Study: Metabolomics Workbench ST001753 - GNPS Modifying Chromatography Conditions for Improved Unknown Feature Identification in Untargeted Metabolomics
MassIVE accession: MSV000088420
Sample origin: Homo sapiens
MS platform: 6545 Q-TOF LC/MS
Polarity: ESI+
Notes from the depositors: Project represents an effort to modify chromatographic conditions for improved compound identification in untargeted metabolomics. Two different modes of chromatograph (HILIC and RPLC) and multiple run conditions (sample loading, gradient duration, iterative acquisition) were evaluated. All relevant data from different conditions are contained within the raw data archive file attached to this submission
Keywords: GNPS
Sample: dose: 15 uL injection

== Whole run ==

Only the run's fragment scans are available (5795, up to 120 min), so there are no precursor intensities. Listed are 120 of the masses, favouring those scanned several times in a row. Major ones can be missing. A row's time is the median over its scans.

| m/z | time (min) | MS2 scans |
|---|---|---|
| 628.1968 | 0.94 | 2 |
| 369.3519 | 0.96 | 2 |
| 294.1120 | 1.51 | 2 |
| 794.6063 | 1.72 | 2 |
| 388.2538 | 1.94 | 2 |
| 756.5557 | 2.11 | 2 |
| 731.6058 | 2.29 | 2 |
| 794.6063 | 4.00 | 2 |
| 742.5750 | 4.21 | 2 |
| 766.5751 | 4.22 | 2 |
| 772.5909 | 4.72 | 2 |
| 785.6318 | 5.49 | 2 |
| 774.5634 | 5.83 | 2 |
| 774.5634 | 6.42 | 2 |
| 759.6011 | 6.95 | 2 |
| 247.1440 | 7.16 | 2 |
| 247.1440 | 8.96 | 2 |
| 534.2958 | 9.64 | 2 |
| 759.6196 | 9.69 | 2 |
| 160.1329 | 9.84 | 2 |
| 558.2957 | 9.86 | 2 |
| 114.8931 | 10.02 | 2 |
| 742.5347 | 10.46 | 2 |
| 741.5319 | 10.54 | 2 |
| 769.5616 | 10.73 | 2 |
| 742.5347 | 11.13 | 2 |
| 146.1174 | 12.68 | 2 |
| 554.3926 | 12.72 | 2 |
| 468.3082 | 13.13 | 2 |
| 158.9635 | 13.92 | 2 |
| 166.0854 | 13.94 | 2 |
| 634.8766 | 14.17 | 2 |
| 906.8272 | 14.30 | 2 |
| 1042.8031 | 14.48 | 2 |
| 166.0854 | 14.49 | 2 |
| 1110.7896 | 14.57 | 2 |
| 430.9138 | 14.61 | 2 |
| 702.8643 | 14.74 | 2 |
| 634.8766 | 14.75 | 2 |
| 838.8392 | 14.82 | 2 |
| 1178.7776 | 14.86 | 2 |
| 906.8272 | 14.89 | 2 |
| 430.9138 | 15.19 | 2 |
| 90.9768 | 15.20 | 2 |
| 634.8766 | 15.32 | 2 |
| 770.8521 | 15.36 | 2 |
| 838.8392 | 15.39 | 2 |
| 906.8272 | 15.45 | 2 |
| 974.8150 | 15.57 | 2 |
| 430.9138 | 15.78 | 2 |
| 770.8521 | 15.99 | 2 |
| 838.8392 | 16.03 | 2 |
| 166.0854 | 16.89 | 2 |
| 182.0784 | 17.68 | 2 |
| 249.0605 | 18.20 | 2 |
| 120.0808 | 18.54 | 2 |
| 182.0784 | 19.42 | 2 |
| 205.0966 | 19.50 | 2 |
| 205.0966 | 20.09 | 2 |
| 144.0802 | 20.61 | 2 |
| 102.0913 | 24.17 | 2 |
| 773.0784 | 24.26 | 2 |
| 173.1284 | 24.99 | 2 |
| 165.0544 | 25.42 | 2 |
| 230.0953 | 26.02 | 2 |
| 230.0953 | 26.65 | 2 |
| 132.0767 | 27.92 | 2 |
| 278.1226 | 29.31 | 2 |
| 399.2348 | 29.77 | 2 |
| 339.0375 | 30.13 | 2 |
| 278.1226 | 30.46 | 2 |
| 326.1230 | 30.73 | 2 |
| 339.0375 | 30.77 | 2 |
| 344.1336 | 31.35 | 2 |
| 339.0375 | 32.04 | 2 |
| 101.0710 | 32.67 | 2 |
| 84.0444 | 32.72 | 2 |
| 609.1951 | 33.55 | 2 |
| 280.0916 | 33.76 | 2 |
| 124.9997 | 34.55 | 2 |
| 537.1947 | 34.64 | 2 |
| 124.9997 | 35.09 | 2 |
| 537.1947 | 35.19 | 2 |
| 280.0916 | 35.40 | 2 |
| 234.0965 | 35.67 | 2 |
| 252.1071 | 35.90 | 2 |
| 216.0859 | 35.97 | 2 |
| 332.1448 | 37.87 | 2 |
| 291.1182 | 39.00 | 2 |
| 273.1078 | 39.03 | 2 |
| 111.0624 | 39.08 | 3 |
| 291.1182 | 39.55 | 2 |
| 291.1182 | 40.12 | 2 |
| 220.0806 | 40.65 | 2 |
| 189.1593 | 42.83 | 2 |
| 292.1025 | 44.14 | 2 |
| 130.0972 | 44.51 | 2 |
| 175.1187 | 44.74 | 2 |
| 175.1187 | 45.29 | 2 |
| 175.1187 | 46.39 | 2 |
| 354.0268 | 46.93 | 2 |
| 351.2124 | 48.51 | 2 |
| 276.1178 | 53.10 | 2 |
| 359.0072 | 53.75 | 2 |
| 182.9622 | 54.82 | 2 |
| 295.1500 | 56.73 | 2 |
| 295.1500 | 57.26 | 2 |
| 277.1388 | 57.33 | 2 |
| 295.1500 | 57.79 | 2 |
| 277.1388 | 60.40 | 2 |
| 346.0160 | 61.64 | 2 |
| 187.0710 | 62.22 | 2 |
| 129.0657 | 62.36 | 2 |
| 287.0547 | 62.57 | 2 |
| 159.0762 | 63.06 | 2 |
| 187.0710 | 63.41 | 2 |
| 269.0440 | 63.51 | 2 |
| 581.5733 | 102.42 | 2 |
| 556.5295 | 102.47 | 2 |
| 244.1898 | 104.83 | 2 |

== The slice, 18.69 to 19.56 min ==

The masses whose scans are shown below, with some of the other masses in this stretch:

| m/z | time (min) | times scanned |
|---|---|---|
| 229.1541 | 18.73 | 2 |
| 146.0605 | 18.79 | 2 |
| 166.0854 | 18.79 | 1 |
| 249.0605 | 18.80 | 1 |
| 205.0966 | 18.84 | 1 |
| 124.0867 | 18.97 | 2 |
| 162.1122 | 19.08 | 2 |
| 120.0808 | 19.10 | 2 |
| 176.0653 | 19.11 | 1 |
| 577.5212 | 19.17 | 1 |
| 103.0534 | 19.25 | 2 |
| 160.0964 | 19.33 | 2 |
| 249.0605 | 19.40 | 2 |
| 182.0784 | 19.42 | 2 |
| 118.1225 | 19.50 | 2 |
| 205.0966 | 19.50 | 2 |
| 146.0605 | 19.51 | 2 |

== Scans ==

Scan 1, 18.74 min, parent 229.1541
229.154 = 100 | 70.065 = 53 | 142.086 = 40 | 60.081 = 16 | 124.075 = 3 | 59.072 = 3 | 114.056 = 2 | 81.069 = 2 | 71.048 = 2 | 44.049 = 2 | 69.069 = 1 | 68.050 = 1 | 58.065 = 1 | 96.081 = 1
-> The ion is C11H21N2O3+. Class: Carboxylic acids and derivatives.
Peak assignments: 229.154 = C11H21N2O3+ precursor; 142.086 = C7H12NO2+; 124.075 = C7H10NO+; 114.056 = C5H8NO2+; 70.065 = C4H8N+; 60.081 = C3H10N+

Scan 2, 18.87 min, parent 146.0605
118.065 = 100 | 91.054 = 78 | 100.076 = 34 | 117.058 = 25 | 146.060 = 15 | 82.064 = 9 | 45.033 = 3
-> The ion is C9H8NO+.
Peak assignments: 146.060 = C9H8NO+ precursor; 118.065 = C8H8N+; 117.058 = C8H7N+•; 91.054 = C7H7+

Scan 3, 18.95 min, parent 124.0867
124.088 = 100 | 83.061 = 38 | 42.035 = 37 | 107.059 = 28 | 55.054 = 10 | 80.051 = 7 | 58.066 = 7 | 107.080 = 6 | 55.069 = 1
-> The ion is C6H10N3+.
Peak assignments: 124.088 = C6H10N3+ precursor; 107.059 = C6H7N2+; 83.061 = C4H7N2+; 58.066 = C3H8N+; 55.054 = C4H7+; 42.035 = C2H4N+

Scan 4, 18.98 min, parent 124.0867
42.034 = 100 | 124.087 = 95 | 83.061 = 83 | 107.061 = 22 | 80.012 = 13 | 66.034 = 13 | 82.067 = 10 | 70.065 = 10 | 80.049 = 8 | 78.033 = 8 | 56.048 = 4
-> The ion is C6H10N3+.
Peak assignments: 124.087 = C6H10N3+ precursor; 107.061 = C6H7N2+; 83.061 = C4H7N2+; 80.049 = C5H6N+; 78.033 = C5H4N+; 70.065 = C4H8N+; 66.034 = C4H4N+; 42.034 = C2H4N+

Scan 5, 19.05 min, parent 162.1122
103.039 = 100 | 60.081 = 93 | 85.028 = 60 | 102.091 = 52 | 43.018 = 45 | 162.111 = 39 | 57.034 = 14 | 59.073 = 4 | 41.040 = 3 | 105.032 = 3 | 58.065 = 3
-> The ion is C7H16NO3+. Class: Organonitrogen compounds.
Peak assignments: 162.111 = C7H16NO3+ precursor; 103.039 = C4H7O3+; 102.091 = C5H12NO+; 85.028 = C4H5O2+; 60.081 = C3H10N+; 57.034 = C3H5O+; 43.018 = C2H3O+

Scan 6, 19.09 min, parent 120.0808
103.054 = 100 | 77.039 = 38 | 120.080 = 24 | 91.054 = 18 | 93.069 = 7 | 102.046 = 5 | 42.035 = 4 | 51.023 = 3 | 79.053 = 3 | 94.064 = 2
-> The ion is C8H10N+.
Peak assignments: 120.080 = C8H10N+ precursor; 103.054 = C8H7+; 93.069 = C7H9+; 91.054 = C7H7+; 77.039 = C6H5+; 42.035 = C2H4N+

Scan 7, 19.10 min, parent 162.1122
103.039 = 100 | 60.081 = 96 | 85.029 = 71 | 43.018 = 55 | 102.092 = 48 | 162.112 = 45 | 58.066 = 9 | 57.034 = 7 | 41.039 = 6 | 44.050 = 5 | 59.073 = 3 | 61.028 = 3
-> The ion is C7H16NO3+. Class: Organonitrogen compounds.
Peak assignments: 162.112 = C7H16NO3+ precursor; 103.039 = C4H7O3+; 102.092 = C5H12NO+; 85.029 = C4H5O2+; 60.081 = C3H10N+; 58.066 = C3H8N+; 57.034 = C3H5O+; 44.050 = C2H6N+; 43.018 = C2H3O+; 41.039 = C3H5+

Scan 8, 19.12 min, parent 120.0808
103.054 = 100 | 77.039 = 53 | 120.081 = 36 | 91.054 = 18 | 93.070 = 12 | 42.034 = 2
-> The ion is C8H10N+.
Peak assignments: 120.081 = C8H10N+ precursor; 103.054 = C8H7+; 93.070 = C7H9+; 91.054 = C7H7+; 77.039 = C6H5+

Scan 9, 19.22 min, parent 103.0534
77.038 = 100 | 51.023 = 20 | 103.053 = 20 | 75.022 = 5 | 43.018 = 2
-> The ion is C8H7+.
Peak assignments: 103.053 = C8H7+ precursor; 77.038 = C6H5+; 51.023 = C4H3+

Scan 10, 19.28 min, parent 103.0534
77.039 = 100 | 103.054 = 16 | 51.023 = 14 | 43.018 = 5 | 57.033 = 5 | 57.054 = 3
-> The ion is C8H7+.
Peak assignments: 103.054 = C8H7+ precursor; 77.039 = C6H5+; 51.023 = C4H3+

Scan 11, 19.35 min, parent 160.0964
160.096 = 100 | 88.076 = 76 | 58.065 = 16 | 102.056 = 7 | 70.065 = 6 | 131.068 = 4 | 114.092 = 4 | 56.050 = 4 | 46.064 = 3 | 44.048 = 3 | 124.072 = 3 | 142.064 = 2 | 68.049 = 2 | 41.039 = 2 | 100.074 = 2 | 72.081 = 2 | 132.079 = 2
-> [M+H]+ of C7H13NO3; best candidate, uncertain: Betonicine, C[N+]1(C)CC(O)CC1C(=O)[O-].
Peak assignments: 160.096 = C7H14NO3+ precursor; 114.092 = C6H12NO+; 102.056 = C4H8NO2+; 88.076 = C4H10NO+; 70.065 = C4H8N+; 58.065 = C3H8N+; 56.050 = C3H6N+; 46.064 = C2H8N+; 44.048 = C2H6N+
Chance of each structure for C7H13NO3 [M+H]+: Betonicine, C[N+]1(C)CC(O)CC1C(=O)[O-] (68%); none of these (32%)

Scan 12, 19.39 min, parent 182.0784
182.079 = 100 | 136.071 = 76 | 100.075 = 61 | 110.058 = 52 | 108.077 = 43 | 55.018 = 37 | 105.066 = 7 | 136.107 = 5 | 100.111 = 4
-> Best ion formula, uncertain: C7H13NNaO3+. This scan alone may not settle the call.
Peak assignments: 182.079 = C7H13NNaO3+ precursor; 110.058 = C4H9NNaO+; 100.075 = C5H10NO+; 55.018 = C3H3O+

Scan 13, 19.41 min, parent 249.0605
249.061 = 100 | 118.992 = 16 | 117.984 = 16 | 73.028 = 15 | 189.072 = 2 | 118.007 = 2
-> Neutral losses: C6H8O6 to 73.028. Fragments with one fitting formula: 73.028 C3H5O2+. Formula: undetermined. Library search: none.

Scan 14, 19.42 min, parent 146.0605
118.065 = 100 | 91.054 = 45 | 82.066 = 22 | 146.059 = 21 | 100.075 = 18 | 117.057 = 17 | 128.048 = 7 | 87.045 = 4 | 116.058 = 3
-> The ion is C9H8NO+. Possibly formed in the source.
Peak assignments: 146.059 = C9H8NO+ precursor; 118.065 = C8H8N+; 117.057 = C8H7N+•; 91.054 = C7H7+

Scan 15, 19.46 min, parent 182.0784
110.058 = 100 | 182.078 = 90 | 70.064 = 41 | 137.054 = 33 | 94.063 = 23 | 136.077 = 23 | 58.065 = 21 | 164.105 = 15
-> The ion is C7H13NNaO3+.
Peak assignments: 182.078 = C7H13NNaO3+ precursor; 110.058 = C4H9NNaO+; 94.063 = C4H9NNa+; 70.064 = C4H8N+; 58.065 = C3H8N+

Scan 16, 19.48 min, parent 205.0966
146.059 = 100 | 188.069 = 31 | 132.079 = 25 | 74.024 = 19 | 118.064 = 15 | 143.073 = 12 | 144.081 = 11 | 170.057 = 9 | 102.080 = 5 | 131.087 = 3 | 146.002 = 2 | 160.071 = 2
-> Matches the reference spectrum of Tryptophan. Formula C11H12N2O2, ion [M+H]+, structure NC(Cc1c[nH]c2ccccc12)C(=O)O. Stereochemistry is not determined. Compound class: Indoles and derivatives.
Peak assignments: 188.069 = C11H10NO2+; 146.059 = C9H8NO+; 144.081 = C10H10N+; 143.073 = C10H9N+•; 74.024 = C2H4NO2+

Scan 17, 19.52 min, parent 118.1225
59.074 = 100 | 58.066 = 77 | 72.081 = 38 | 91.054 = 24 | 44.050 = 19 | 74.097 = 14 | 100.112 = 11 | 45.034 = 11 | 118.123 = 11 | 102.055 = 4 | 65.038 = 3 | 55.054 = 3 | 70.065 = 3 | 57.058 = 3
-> Likely N,N-Diethylethanolamine, CCN(CC)CCO (C6H15NO, [M+H]+). Class: Organonitrogen compounds.
Peak assignments: 118.123 = C6H16NO+ precursor; 100.112 = C6H14N+; 74.097 = C4H12N+; 72.081 = C4H10N+; 58.066 = C3H8N+; 45.034 = C2H5O+; 44.050 = C2H6N+
Chance of each structure for C6H15NO [M+H]+: N,N-Diethylethanolamine, CCN(CC)CCO (79%); none of these (21%)

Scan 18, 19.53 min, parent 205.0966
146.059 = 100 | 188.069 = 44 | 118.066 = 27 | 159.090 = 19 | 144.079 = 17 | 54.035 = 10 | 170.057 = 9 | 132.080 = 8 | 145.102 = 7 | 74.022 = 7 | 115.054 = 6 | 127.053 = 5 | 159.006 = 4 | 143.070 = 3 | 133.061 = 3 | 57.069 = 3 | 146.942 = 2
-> C11H12N2O2, seen as [M+H]+. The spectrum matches Tryptophan, NC(Cc1c[nH]c2ccccc12)C(=O)O (MSI level 2). (Indoles and derivatives).
Peak assignments: 146.059 = C9H8NO+; 132.080 = C9H10N+ (piece *Cc1c[nH]c2ccccc12); 118.066 = C8H8N+ (piece *c1c[nH]c2ccccc12); 115.054 = C9H7+

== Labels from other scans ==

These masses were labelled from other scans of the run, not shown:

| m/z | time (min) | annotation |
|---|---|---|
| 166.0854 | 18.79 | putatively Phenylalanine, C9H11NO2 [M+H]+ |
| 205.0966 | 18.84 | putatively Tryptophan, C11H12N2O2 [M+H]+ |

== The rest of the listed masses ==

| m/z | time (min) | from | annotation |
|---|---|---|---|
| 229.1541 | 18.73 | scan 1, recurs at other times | C11H21N2O3+ (perhaps background, or a peak's tail) |
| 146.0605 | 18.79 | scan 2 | C9H8NO+ |
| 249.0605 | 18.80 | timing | probably [M+2Na-H]+ of the molecule that gives 205.0966 (putatively Tryptophan) |
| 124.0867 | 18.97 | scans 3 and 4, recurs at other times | C6H10N3+ (perhaps background, or a peak's tail) |
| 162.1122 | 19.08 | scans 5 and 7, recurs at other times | C7H16NO3+ (perhaps background, or a peak's tail) |
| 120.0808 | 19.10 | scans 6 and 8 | C8H10N+ |
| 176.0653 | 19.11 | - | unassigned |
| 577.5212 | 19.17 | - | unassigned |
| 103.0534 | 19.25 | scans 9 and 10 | C8H7+ |
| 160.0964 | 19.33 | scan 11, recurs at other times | tentatively Betonicine, C7H13NO3 [M+H]+ (perhaps background, or a peak's tail) |
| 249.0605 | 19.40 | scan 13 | unassigned |
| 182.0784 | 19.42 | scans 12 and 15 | tentatively C7H13NNaO3+ |
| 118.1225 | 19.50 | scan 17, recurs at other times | likely N,N-Diethylethanolamine, C6H15NO [M+H]+, usually a lab contaminant (perhaps background, or a peak's tail) |
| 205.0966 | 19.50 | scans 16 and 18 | putatively Tryptophan, C11H12N2O2 [M+H]+ |
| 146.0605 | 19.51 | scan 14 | C9H8NO+ |

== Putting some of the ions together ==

- At 18.84 min, 2 masses probably come from one molecule, putatively Tryptophan (C11H12N2O2): 205.0966 [M+H]+ and 249.0605 [M+2Na-H]+.